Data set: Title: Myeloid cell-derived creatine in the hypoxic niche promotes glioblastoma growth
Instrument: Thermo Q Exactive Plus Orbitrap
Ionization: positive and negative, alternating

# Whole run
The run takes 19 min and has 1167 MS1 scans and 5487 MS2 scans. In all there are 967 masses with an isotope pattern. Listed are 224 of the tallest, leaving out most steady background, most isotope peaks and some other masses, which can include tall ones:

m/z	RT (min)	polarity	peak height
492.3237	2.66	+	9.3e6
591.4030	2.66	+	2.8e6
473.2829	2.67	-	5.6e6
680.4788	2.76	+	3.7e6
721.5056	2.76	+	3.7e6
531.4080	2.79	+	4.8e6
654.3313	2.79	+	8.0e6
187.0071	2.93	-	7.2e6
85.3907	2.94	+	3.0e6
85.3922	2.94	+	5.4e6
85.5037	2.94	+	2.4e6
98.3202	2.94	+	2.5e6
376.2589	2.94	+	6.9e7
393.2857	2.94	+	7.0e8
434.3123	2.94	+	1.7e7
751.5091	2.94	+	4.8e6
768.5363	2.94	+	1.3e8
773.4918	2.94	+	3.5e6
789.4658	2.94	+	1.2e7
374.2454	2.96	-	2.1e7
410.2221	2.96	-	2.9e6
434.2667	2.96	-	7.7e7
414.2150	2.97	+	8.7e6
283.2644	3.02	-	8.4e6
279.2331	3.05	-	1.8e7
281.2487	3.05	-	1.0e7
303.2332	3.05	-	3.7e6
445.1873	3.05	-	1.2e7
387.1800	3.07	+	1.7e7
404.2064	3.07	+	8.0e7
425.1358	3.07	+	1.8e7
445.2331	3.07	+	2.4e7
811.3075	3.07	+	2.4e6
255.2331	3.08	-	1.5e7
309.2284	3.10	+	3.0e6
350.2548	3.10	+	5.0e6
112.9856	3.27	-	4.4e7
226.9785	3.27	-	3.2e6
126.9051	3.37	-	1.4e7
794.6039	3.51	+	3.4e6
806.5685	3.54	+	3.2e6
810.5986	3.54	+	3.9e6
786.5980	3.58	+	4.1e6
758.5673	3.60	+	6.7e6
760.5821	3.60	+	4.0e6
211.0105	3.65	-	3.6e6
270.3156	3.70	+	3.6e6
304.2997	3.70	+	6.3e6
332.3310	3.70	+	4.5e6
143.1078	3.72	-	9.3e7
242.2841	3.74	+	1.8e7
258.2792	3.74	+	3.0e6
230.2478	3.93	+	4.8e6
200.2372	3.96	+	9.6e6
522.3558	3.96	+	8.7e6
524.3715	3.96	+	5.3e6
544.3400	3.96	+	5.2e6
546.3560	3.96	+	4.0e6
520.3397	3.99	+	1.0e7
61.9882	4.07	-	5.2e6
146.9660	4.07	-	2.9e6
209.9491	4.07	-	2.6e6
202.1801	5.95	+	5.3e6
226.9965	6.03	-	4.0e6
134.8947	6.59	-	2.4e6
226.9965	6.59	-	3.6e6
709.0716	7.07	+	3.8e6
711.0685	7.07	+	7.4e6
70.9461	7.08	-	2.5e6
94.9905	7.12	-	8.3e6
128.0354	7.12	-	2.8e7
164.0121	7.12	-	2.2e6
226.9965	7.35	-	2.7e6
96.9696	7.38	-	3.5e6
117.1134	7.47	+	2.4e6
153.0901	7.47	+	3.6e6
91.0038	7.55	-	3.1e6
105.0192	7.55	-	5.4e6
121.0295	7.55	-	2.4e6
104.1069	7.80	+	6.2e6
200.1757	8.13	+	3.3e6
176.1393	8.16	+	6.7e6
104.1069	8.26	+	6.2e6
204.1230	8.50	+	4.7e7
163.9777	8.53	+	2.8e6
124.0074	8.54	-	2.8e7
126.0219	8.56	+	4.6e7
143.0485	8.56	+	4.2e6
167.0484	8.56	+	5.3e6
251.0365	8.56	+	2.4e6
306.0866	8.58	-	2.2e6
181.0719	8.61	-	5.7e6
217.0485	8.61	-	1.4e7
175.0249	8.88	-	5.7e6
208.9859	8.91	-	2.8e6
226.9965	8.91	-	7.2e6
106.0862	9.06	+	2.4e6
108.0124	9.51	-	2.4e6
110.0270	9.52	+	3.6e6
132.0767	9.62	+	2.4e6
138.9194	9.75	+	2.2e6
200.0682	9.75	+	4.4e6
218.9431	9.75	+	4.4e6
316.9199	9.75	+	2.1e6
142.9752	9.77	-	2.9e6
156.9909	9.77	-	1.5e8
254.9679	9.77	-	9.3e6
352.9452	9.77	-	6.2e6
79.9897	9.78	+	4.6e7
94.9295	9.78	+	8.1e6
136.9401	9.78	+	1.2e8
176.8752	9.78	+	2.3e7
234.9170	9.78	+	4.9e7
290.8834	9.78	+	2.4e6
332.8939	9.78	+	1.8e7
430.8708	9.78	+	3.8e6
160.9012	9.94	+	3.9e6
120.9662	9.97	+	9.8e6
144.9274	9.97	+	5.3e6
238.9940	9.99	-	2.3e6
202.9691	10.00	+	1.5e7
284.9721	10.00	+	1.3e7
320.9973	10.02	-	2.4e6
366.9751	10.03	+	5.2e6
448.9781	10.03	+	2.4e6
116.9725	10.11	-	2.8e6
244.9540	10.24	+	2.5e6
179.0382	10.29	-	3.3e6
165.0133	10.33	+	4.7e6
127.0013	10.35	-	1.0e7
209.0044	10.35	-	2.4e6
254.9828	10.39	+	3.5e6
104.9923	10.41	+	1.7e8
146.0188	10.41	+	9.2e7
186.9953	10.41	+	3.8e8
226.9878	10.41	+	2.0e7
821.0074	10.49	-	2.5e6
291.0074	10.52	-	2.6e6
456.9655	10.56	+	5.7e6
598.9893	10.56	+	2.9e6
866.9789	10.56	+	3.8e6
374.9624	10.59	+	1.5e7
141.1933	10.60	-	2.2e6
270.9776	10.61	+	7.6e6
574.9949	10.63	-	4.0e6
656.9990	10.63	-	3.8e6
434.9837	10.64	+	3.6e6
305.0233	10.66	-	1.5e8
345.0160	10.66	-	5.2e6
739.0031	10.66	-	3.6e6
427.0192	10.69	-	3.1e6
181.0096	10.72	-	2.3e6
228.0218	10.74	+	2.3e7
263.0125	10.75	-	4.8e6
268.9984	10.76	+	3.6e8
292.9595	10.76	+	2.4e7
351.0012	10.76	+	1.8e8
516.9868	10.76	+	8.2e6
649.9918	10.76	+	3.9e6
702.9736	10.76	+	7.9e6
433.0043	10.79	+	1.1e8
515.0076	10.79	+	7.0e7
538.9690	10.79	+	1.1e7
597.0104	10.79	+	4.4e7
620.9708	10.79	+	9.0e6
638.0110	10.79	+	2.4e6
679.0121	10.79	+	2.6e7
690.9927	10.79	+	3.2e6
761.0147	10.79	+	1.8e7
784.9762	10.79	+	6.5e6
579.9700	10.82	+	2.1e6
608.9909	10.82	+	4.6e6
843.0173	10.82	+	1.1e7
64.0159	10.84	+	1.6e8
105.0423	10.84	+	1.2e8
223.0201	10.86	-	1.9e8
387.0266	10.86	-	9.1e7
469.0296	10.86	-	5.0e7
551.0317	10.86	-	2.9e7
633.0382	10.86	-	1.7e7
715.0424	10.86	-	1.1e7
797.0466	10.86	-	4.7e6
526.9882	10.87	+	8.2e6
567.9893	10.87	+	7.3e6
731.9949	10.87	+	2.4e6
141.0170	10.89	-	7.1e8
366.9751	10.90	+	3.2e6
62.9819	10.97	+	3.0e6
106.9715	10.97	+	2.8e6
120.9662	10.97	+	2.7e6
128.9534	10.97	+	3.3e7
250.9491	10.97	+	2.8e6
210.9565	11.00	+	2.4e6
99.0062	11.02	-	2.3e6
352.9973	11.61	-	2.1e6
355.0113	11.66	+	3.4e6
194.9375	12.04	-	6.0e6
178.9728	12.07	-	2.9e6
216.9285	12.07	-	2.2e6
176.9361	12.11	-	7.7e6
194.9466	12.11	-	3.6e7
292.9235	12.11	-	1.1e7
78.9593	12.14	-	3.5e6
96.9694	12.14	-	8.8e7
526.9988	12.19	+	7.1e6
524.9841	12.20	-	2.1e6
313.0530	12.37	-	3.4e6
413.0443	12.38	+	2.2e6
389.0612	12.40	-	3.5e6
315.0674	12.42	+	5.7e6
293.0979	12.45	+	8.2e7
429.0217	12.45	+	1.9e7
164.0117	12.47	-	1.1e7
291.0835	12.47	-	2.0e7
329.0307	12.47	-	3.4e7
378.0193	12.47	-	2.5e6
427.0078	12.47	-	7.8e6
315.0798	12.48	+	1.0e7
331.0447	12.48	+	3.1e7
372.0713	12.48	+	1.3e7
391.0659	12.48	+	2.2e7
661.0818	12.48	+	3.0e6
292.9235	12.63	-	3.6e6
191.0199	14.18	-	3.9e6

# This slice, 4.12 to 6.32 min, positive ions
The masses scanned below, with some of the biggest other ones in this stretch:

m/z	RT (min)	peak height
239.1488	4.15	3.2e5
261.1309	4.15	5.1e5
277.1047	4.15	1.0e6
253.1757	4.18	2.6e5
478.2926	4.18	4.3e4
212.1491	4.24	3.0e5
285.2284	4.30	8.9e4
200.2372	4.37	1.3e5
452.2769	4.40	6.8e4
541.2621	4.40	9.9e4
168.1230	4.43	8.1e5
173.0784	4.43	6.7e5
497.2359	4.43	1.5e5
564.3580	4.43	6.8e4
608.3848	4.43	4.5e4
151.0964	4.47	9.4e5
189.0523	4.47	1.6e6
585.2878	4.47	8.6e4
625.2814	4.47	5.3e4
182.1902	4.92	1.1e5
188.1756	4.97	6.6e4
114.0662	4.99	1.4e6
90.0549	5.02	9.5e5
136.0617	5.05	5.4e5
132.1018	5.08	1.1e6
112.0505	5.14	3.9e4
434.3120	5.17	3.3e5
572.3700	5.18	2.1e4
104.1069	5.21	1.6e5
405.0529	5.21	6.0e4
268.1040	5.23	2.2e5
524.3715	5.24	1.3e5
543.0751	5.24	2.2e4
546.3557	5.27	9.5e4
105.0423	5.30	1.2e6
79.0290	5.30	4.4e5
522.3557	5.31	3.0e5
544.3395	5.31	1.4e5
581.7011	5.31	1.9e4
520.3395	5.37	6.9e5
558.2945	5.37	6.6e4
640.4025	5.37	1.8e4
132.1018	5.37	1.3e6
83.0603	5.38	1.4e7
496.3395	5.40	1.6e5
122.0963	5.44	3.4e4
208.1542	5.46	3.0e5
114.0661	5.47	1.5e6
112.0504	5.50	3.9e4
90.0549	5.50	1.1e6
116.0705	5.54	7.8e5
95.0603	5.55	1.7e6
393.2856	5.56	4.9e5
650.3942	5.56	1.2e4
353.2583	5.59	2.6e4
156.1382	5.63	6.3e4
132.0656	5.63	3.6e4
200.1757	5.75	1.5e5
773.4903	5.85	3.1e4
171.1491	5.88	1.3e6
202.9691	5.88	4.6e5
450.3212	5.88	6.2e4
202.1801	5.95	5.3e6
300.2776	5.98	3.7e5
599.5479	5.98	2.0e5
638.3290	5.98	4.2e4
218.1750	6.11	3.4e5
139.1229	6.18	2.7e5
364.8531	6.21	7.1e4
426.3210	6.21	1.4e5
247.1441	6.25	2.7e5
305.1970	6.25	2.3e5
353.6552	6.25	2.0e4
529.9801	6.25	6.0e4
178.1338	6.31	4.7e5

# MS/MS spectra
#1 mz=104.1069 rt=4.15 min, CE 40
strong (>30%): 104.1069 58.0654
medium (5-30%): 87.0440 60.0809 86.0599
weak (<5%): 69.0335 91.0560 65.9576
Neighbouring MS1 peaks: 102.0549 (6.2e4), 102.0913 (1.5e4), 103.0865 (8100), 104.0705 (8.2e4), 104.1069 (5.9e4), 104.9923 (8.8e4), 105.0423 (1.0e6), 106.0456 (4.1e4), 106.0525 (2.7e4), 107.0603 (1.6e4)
[M]+ of C5H14NO; best candidate, uncertain: Choline, C[N+](C)(C)CCO. Confidence 0.59. Likely class: Organonitrogen compounds. The spectrum may be mixed.
Candidates for C5H14NO [M]+, with the chance of each: Choline, C[N+](C)(C)CCO (0.59); something else (0.41)
Peak formulas, by exact mass: 104.1069 C5H14NO+ (precursor); 60.0809 C3H10N+; 58.0654 C3H8N+

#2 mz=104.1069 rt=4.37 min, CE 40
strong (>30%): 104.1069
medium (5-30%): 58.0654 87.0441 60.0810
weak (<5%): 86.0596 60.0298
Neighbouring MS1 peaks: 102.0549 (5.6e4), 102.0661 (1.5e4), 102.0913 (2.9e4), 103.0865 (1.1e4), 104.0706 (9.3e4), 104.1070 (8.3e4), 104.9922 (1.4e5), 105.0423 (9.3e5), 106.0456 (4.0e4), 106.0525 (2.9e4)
[M]+ of C5H14NO; best candidate, uncertain: Choline, C[N+](C)(C)CCO. Confidence 0.58. Likely class: Organonitrogen compounds. The spectrum may be mixed.
Candidates for C5H14NO [M]+, with the chance of each: Choline, C[N+](C)(C)CCO (0.58); something else (0.42)
Peak formulas, by exact mass: 104.1069 C5H14NO+ (precursor); 60.0810 C3H10N+; 58.0654 C3H8N+

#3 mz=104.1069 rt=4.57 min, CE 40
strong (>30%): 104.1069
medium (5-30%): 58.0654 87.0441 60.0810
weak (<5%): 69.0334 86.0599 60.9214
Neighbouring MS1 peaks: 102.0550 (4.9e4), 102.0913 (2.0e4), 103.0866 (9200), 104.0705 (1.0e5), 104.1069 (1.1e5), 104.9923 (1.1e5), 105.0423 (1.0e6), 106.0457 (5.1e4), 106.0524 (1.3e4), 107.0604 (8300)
[M]+ of C5H14NO; best candidate, uncertain: Choline, C[N+](C)(C)CCO. Confidence 0.59. Likely class: Organonitrogen compounds.
Candidates for C5H14NO [M]+, with the chance of each: Choline, C[N+](C)(C)CCO (0.59); something else (0.41)
Peak formulas, by exact mass: 104.1069 C5H14NO+ (precursor); 60.0810 C3H10N+; 58.0654 C3H8N+

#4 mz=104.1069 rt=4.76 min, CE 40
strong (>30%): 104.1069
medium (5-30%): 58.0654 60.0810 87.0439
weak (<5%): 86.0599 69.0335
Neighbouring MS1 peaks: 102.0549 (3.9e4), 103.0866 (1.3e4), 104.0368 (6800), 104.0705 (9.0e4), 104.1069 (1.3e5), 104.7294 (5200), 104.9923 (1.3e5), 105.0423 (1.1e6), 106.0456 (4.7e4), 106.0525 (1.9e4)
[M]+ of C5H14NO; best candidate, uncertain: Choline, C[N+](C)(C)CCO. Confidence 0.59. Likely class: Organonitrogen compounds.
Candidates for C5H14NO [M]+, with the chance of each: Choline, C[N+](C)(C)CCO (0.59); something else (0.41)
Peak formulas, by exact mass: 104.1069 C5H14NO+ (precursor); 60.0810 C3H10N+; 58.0654 C3H8N+

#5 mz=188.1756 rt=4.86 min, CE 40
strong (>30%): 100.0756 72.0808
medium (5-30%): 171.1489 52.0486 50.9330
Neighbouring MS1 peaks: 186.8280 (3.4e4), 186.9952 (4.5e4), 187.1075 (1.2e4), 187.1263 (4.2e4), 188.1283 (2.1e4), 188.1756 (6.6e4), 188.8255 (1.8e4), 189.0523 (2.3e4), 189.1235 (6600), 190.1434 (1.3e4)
[M+H]+ of C9H21N3O; probably N1-Acetylspermidine, CC(=O)NCCCNCCCCN or a near isomer. Confidence 0.71. Likely class: Carboximidic acids and derivatives.
Candidates for C9H21N3O [M+H]+, with the chance of each: N1-Acetylspermidine, CC(=O)NCCCNCCCCN (0.35); something else (0.65)
Peak formulas, by exact mass: 171.1489 C9H19N2O+; 100.0756 C5H10NO+; 72.0808 C4H10N+

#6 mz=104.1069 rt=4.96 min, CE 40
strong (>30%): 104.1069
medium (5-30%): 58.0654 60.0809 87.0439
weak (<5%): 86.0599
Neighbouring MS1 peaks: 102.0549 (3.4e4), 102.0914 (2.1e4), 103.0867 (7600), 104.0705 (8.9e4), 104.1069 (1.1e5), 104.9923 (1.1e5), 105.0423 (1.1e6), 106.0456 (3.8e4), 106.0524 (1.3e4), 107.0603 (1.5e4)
Tentatively Choline, C[N+](C)(C)CCO or a related isomer (C5H14NO, [M]+). Confidence 0.59. Likely class: Organonitrogen compounds.
Candidates for C5H14NO [M]+, with the chance of each: Choline, C[N+](C)(C)CCO (0.44); something else (0.56)
Peak formulas, by exact mass: 104.1069 C5H14NO+ (precursor); 60.0809 C3H10N+; 58.0654 C3H8N+

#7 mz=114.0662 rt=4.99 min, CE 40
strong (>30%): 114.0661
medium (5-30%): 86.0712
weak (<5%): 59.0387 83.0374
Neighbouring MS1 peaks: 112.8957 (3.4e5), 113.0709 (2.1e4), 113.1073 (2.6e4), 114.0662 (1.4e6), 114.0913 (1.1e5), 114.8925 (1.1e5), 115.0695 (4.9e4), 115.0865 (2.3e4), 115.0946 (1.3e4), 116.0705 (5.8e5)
C4H8N3O+; most likely C4H7N3O as [M+H]+. No structure assigned. Confidence 0.80.
Candidates for C4H7N3O [M+H]+, with the chance of each: Creatinine, CN1CC(=O)NC1=N (0.11); something else (0.89)
Peak formulas, by exact mass: 114.0661 C4H8N3O+ (precursor); 86.0712 C3H8N3+

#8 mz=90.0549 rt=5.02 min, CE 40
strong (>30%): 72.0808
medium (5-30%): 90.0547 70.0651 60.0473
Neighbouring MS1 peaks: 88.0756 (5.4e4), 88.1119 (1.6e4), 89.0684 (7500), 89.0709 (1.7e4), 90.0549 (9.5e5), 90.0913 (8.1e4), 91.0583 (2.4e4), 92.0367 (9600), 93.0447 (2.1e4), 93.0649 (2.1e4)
Best ion formula, uncertain: C3H8NO2+. Much of the strong signal is not assigned to this ion.

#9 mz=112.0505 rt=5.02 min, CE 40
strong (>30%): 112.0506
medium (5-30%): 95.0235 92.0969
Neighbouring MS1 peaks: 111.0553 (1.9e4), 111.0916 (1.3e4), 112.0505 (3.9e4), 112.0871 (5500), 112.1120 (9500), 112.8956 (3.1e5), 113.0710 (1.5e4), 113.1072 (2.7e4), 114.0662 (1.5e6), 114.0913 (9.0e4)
C4H6N3O+; most likely C4H5N3O as [M+H]+. No structure assigned. A better scan would help confirm this. Confidence 0.80.
Candidates for C4H5N3O [M+H]+, with the chance of each: Cytosine, N=c1ccnc(O)[nH]1 (0.22); something else (0.78)
Peak formulas, by exact mass: 112.0506 C4H6N3O+ (precursor); 95.0235 C4H3N2O+

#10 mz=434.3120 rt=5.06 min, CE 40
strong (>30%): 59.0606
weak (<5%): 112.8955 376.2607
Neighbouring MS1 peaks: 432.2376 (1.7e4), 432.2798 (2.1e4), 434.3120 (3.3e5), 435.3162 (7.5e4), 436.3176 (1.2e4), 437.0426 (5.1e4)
Best ion formula, uncertain: C23H40N5O3+. This ion alone may not settle the call. Confidence 0.74.
Peak formulas, by exact mass: 59.0606 C2H7N2+

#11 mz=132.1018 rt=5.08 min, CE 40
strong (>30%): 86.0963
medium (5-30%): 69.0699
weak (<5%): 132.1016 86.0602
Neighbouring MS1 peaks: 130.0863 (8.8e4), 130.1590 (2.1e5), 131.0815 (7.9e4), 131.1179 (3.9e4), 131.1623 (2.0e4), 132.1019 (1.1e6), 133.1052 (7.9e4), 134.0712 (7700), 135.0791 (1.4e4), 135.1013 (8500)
Tentatively Isoleucine, CCC(C)C(N)C(=O)O or a related isomer (C6H13NO2, [M+H]+). Confidence 0.53. Likely class: Carboxylic acids and derivatives.
Peak formulas, by exact mass: 132.1016 C6H14NO2+ (precursor); 86.0963 C5H12N+; 69.0699 C5H9+

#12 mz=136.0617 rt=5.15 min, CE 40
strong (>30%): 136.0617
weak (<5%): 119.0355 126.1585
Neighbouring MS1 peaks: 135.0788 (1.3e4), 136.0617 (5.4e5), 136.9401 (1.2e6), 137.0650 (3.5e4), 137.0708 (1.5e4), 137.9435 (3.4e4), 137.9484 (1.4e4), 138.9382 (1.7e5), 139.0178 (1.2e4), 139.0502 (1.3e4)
The ion is C5H6N5+. A better scan would help confirm this. Confidence 0.98.
Peak formulas, by exact mass: 136.0617 C5H6N5+ (precursor); 119.0355 C5H3N4+

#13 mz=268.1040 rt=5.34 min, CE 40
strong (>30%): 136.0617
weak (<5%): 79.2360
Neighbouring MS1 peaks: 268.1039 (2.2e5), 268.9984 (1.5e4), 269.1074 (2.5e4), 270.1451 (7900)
The ion is C10H14N5O4+. A better scan would help confirm this. Confidence 0.92.
Candidates for C10H13N5O4 [M+H]+, with the chance of each: 2-(hydroxymethyl)-5-(2-imino-1H-purin-9-yl)oxolane-3,4-diol, N=c1nc2c(c[nH]1)ncn2C1OC(CO)C(O)C1O (0.19); Adenosine, Nc1ncnc2c1ncn2C1OC(CO)C(O)C1O (0.06); Nc1nncc2c1ncn2C1OC(CO)C(O)C1O (0.04); 2-(6-aminopurin-9-yl)oxane-3,4,5-triol, Nc1ncnc2c1ncn2C1OCC(O)C(O)C1O (0.04); something else (0.67)
Peak formulas, by exact mass: 136.0617 C5H6N5+

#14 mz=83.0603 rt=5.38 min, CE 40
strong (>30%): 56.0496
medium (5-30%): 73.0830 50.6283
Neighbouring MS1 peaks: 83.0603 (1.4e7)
The ion is C4H7N2+. A better scan would help confirm this. Confidence 0.98.
Candidates for C4H6N2 [M+H]+, with the chance of each: Fomepizole, Cc1cn[nH]c1 (0.14); 1-Methylimidazole, Cn1ccnc1 (0.04); something else (0.82)
Peak formulas, by exact mass: 56.0496 C3H6N+

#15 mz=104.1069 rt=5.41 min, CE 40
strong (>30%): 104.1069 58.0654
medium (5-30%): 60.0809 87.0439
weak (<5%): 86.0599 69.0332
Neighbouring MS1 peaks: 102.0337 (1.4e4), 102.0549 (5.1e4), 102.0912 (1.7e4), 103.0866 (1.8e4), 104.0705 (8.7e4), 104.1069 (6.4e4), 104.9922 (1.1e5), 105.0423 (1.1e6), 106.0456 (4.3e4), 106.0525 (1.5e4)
[M]+ of C5H14NO; best candidate, uncertain: Choline, C[N+](C)(C)CCO. Confidence 0.59. Likely class: Organonitrogen compounds. The spectrum may be mixed.
Candidates for C5H14NO [M]+, with the chance of each: Choline, C[N+](C)(C)CCO (0.59); something else (0.41)
Peak formulas, by exact mass: 104.1069 C5H14NO+ (precursor); 60.0809 C3H10N+; 58.0654 C3H8N+

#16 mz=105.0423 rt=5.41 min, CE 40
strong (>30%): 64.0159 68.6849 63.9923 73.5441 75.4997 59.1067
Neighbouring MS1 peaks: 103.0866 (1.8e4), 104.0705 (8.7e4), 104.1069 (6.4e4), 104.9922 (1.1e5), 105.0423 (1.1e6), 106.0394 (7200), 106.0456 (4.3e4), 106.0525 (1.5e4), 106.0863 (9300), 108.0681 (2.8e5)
The ion is C4H6N2Na+. This ion alone may not settle the call. Much of the strong signal is not assigned to this ion.

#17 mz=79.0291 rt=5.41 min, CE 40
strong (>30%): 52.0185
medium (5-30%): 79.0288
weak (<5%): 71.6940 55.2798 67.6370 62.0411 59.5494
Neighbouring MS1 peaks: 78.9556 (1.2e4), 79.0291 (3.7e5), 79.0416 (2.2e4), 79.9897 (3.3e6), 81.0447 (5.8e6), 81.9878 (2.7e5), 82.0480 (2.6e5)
C4H3N2+; most likely C4H2N2 as [M+H]+. No structure assigned. A better scan would help confirm this. Confidence 0.75.
Candidates for C4H2N2 [M+H]+, with the chance of each: fumaronitrile, N#CC=CC#N (0.16); something else (0.84)
Peak formulas, by exact mass: 79.0288 C4H3N2+ (precursor); 52.0185 C3H2N+

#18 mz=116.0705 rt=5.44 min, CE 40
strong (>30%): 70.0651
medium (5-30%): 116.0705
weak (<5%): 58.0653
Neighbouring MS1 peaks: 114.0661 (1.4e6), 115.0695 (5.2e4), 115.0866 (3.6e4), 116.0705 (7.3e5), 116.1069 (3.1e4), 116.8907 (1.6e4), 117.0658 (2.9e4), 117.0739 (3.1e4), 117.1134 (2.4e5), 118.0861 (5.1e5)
[M+H]+ of C5H9NO2; best candidate, uncertain: Proline, O=C(O)C1CCCN1. Confidence 0.61. Likely class: Carboxylic acids and derivatives.
Candidates for C5H9NO2 [M+H]+, with the chance of each: Proline, O=C(O)C1CCCN1 (0.61); something else (0.39)
Peak formulas, by exact mass: 116.0705 C5H10NO2+ (precursor); 70.0651 C4H8N+

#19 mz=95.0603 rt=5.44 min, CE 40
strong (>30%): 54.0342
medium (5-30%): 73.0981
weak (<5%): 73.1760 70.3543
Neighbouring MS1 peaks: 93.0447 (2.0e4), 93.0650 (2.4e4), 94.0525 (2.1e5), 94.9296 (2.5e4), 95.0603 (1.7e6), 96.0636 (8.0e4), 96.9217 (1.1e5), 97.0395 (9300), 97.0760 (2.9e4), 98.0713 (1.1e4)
The ion is C5H7N2+. A better scan would help confirm this. Confidence 0.97.
Peak formulas, by exact mass: 54.0342 C3H4N+

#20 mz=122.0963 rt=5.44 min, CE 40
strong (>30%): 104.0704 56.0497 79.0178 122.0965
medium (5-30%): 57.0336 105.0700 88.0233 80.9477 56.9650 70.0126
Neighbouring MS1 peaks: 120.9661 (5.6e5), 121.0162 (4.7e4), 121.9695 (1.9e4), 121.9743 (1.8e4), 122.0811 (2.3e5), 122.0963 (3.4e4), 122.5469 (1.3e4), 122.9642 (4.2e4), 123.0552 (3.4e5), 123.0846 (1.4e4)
The ion is C8H12N+. Much of the strong signal is not assigned to this ion. The spectrum may be mixed.

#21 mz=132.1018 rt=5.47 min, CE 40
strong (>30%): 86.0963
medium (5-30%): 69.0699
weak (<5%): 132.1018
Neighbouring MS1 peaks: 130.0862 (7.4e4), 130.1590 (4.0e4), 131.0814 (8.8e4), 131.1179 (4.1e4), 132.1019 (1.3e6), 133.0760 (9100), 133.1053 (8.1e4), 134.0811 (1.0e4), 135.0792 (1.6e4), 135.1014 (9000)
Tentatively Isoleucine, CCC(C)C(N)C(=O)O or a related isomer (C6H13NO2, [M+H]+). Confidence 0.53. Likely class: Carboxylic acids and derivatives.
Candidates for C6H13NO2 [M+H]+, with the chance of each: Isoleucine, CCC(C)C(N)C(=O)O (0.26); Leucine, CC(C)CC(N)C(=O)O (0.09); Norleucine, CCCCC(N)C(=O)O (0.03); something else (0.62)
Peak formulas, by exact mass: 132.1018 C6H14NO2+ (precursor); 86.0963 C5H12N+; 69.0699 C5H9+

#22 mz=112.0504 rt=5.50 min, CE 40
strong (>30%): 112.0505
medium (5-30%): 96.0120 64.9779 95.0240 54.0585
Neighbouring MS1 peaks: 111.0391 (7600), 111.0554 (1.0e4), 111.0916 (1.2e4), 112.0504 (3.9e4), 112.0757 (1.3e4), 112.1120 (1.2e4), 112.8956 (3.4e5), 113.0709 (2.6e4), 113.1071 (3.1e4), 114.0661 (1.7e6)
Best ion formula, uncertain: C4H6N3O+.

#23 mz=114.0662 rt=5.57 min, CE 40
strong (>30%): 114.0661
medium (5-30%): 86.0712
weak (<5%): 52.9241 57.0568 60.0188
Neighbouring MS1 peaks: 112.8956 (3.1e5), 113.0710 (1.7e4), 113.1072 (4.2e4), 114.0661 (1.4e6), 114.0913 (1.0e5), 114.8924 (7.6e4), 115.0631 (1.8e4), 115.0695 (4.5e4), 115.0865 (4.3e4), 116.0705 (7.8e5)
C4H8N3O+; most likely C4H7N3O as [M+H]+. No structure assigned. Confidence 0.81.
Candidates for C4H7N3O [M+H]+, with the chance of each: Creatinine, CN1CC(=O)NC1=N (0.11); something else (0.89)
Peak formulas, by exact mass: 114.0661 C4H8N3O+ (precursor); 86.0712 C3H8N3+

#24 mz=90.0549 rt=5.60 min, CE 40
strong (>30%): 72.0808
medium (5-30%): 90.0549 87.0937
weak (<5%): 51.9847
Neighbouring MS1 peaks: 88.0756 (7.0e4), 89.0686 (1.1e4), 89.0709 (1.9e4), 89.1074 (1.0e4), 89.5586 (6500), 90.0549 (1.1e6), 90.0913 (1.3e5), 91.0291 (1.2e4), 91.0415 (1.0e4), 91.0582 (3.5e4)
Best ion formula, uncertain: C3H8NO2+. Much of the strong signal is not assigned to this ion.

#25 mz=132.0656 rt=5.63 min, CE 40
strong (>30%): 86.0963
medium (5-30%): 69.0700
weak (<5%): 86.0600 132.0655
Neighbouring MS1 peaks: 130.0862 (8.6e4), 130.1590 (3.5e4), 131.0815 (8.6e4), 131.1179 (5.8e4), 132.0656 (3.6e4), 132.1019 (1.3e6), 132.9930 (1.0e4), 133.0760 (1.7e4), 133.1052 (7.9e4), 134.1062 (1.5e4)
Best ion formula, uncertain: C5H10NO3+. This spectrum alone may not be enough to confirm it. Much of the strong signal is not assigned to this ion. The spectrum may be mixed.

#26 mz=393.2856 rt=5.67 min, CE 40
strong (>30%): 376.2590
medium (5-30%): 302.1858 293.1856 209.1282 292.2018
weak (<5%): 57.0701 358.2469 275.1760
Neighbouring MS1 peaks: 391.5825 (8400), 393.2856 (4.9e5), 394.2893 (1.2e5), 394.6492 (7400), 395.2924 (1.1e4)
[M+NH4]+ of C21H33N3O3; best candidate, uncertain: CC(C)(C)C(=O)Nc1cc(NC(=O)C(C)(C)C)cc(NC(=O)C(C)(C)C)c1. Confidence 0.65. Likely class: Benzene and substituted derivatives.
Candidates for C21H33N3O3 [M+NH4]+, with the chance of each: CC(C)(C)C(=O)Nc1cc(NC(=O)C(C)(C)C)cc(NC(=O)C(C)(C)C)c1 (0.65); N-[3,5-bis(2-methylbutanoylamino)phenyl]-2-methylbutanamide, CCC(C)C(=O)Nc1cc(NC(=O)C(C)CC)cc(NC(=O)C(C)CC)c1 (0.05); something else (0.30)
Peak formulas, by exact mass: 376.2590 C21H34N3O3+; 293.1856 C16H25N2O3+; 292.2018 C16H26N3O2+; 209.1282 C11H17N2O2+; 57.0701 C4H9+

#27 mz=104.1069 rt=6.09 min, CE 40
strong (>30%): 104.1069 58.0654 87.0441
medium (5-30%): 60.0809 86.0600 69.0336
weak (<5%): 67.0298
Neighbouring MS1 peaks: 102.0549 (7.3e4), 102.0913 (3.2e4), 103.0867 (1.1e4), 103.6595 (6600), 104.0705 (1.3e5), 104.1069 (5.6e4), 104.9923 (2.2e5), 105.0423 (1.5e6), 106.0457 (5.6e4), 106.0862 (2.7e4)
[M]+ of C5H14NO; best candidate, uncertain: Choline, C[N+](C)(C)CCO. Confidence 0.59. The spectrum may be mixed.
Candidates for C5H14NO [M]+, with the chance of each: Choline, C[N+](C)(C)CCO (0.59); something else (0.41)
Peak formulas, by exact mass: 104.1069 C5H14NO+ (precursor); 60.0809 C3H10N+; 58.0654 C3H8N+

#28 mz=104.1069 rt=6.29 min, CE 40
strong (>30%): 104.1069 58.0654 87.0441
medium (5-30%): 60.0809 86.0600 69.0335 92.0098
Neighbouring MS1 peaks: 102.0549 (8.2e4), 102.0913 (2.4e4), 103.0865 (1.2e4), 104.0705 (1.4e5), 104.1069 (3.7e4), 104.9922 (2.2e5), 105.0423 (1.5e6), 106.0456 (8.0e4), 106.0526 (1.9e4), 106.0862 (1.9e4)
[M]+ of C5H14NO; best candidate, uncertain: Choline, C[N+](C)(C)CCO. Confidence 0.59. Likely class: Organonitrogen compounds. The spectrum may be mixed.
Candidates for C5H14NO [M]+, with the chance of each: Choline, C[N+](C)(C)CCO (0.59); something else (0.41)
Peak formulas, by exact mass: 104.1069 C5H14NO+ (precursor); 60.0809 C3H10N+; 58.0654 C3H8N+

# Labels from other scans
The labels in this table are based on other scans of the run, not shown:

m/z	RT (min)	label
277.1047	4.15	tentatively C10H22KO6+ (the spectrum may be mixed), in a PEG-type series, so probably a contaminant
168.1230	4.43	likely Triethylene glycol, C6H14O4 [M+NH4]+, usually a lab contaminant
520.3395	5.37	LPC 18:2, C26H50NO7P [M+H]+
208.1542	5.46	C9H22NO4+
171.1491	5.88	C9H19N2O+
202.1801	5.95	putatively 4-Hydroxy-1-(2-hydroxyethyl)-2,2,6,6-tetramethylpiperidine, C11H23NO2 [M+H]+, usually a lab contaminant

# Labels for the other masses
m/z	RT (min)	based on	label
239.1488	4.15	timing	probably [M+H]+ of the molecule that gives 277.1047 (tentatively C10H22O6), in a PEG-type series, so probably a contaminant
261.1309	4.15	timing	probably [M+Na]+ of the molecule that gives 277.1047 (tentatively C10H22O6), in a PEG-type series, so probably a contaminant
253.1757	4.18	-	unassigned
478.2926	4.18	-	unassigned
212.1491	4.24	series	likely a PEG-type polymer or detergent, one of a series with steps of C2H4O
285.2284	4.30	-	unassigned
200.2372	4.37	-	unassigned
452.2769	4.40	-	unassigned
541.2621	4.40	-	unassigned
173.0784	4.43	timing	probably [M+Na]+ of the molecule that gives 168.1230 (likely Triethylene glycol), usually a lab contaminant
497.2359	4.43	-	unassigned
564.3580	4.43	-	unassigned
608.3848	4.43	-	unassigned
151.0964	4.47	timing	probably [M+H]+ of the molecule that gives 168.1230 (likely Triethylene glycol), usually a lab contaminant
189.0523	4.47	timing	probably [M+K]+ of the molecule that gives 168.1230 (likely Triethylene glycol), usually a lab contaminant
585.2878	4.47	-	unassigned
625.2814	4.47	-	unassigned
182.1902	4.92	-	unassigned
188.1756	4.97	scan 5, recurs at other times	likely N1-Acetylspermidine or an isomer, C9H21N3O [M+H]+ (perhaps background, or a peak's tail)
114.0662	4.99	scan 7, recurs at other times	probably C4H7N3O [M+H]+ (perhaps background, or a peak's tail)
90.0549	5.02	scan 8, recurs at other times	tentatively C3H8NO2+ (the spectrum may be mixed) (perhaps background, or a peak's tail)
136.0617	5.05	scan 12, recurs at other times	probably C5H6N5+ (perhaps background, or a peak's tail)
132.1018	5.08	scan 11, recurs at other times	tentatively Isoleucine or an isomer, C6H13NO2 [M+H]+ (perhaps background, or a peak's tail)
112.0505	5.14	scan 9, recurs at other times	probably C4H5N3O [M+H]+ (perhaps background, or a peak's tail)
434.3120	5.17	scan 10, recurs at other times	tentatively C23H40N5O3+ (perhaps background, or a peak's tail)
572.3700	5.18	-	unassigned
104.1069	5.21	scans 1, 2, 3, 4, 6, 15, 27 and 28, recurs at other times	tentatively Choline, C5H14NO [M]+ (the spectrum may be mixed) (perhaps background, or a peak's tail)
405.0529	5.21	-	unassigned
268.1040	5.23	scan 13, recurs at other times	probably C10H14N5O4+ (perhaps background, or a peak's tail)
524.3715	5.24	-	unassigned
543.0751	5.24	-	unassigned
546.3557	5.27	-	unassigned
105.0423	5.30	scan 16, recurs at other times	probably C4H6N2Na+ (the spectrum may be mixed) (perhaps background, or a peak's tail)
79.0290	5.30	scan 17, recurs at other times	probably C4H2N2 [M+H]+ (perhaps background, or a peak's tail)
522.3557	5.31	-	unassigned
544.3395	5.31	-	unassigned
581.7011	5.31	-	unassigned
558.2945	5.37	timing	probably [M+K]+ of the molecule that gives 520.3395 (LPC 18:2)
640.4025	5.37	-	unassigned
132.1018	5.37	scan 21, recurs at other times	tentatively Isoleucine or an isomer, C6H13NO2 [M+H]+ (perhaps background, or a peak's tail)
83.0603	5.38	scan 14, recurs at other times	probably C4H7N2+ (perhaps background, or a peak's tail)
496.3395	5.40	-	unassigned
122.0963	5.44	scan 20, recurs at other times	probably C8H12N+ (the spectrum may be mixed) (perhaps background, or a peak's tail)
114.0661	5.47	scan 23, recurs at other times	probably C4H7N3O [M+H]+ (perhaps background, or a peak's tail)
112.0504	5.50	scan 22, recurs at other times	tentatively C4H6N3O+ (perhaps background, or a peak's tail)
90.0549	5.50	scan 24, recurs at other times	tentatively C3H8NO2+ (the spectrum may be mixed) (perhaps background, or a peak's tail)
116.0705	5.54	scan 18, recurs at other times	tentatively Proline, C5H9NO2 [M+H]+ (perhaps background, or a peak's tail)
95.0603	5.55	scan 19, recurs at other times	probably C5H7N2+ (perhaps background, or a peak's tail)
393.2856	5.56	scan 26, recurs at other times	tentatively CC(C)(C)C(=O)Nc1cc(NC(=O)C(C)(C)C)cc(NC(=O)C(C)(C)C)c1, C21H33N3O3 [M+NH4]+, usually a lab contaminant (perhaps background, or a peak's tail)
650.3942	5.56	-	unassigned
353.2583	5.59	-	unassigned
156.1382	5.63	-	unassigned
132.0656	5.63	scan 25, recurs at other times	tentatively C5H10NO3+ (the spectrum may be mixed) (perhaps background, or a peak's tail)
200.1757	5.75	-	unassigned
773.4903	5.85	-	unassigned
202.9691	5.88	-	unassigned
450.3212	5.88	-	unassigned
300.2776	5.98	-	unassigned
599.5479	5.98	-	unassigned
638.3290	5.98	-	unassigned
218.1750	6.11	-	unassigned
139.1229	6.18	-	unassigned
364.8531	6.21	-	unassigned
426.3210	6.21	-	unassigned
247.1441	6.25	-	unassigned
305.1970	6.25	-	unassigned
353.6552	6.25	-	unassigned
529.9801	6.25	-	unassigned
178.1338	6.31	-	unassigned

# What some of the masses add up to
- At 4.15 min, 3 masses probably come from one molecule, C10H22O6, in a PEG-type series, so probably a contaminant: 277.1047 [M+K]+, 239.1488 [M+H]+ and 261.1309 [M+Na]+.
- At 4.43 min, 4 masses probably come from one molecule, likely Triethylene glycol (C6H14O4), usually a lab contaminant: 168.1230 [M+NH4]+, 151.0964 [M+H]+, 173.0784 [M+Na]+ and 189.0523 [M+K]+.
- At 5.37 min, 2 masses probably come from one molecule, LPC 18:2 (C26H50NO7P): 520.3395 [M+H]+ and 558.2945 [M+K]+.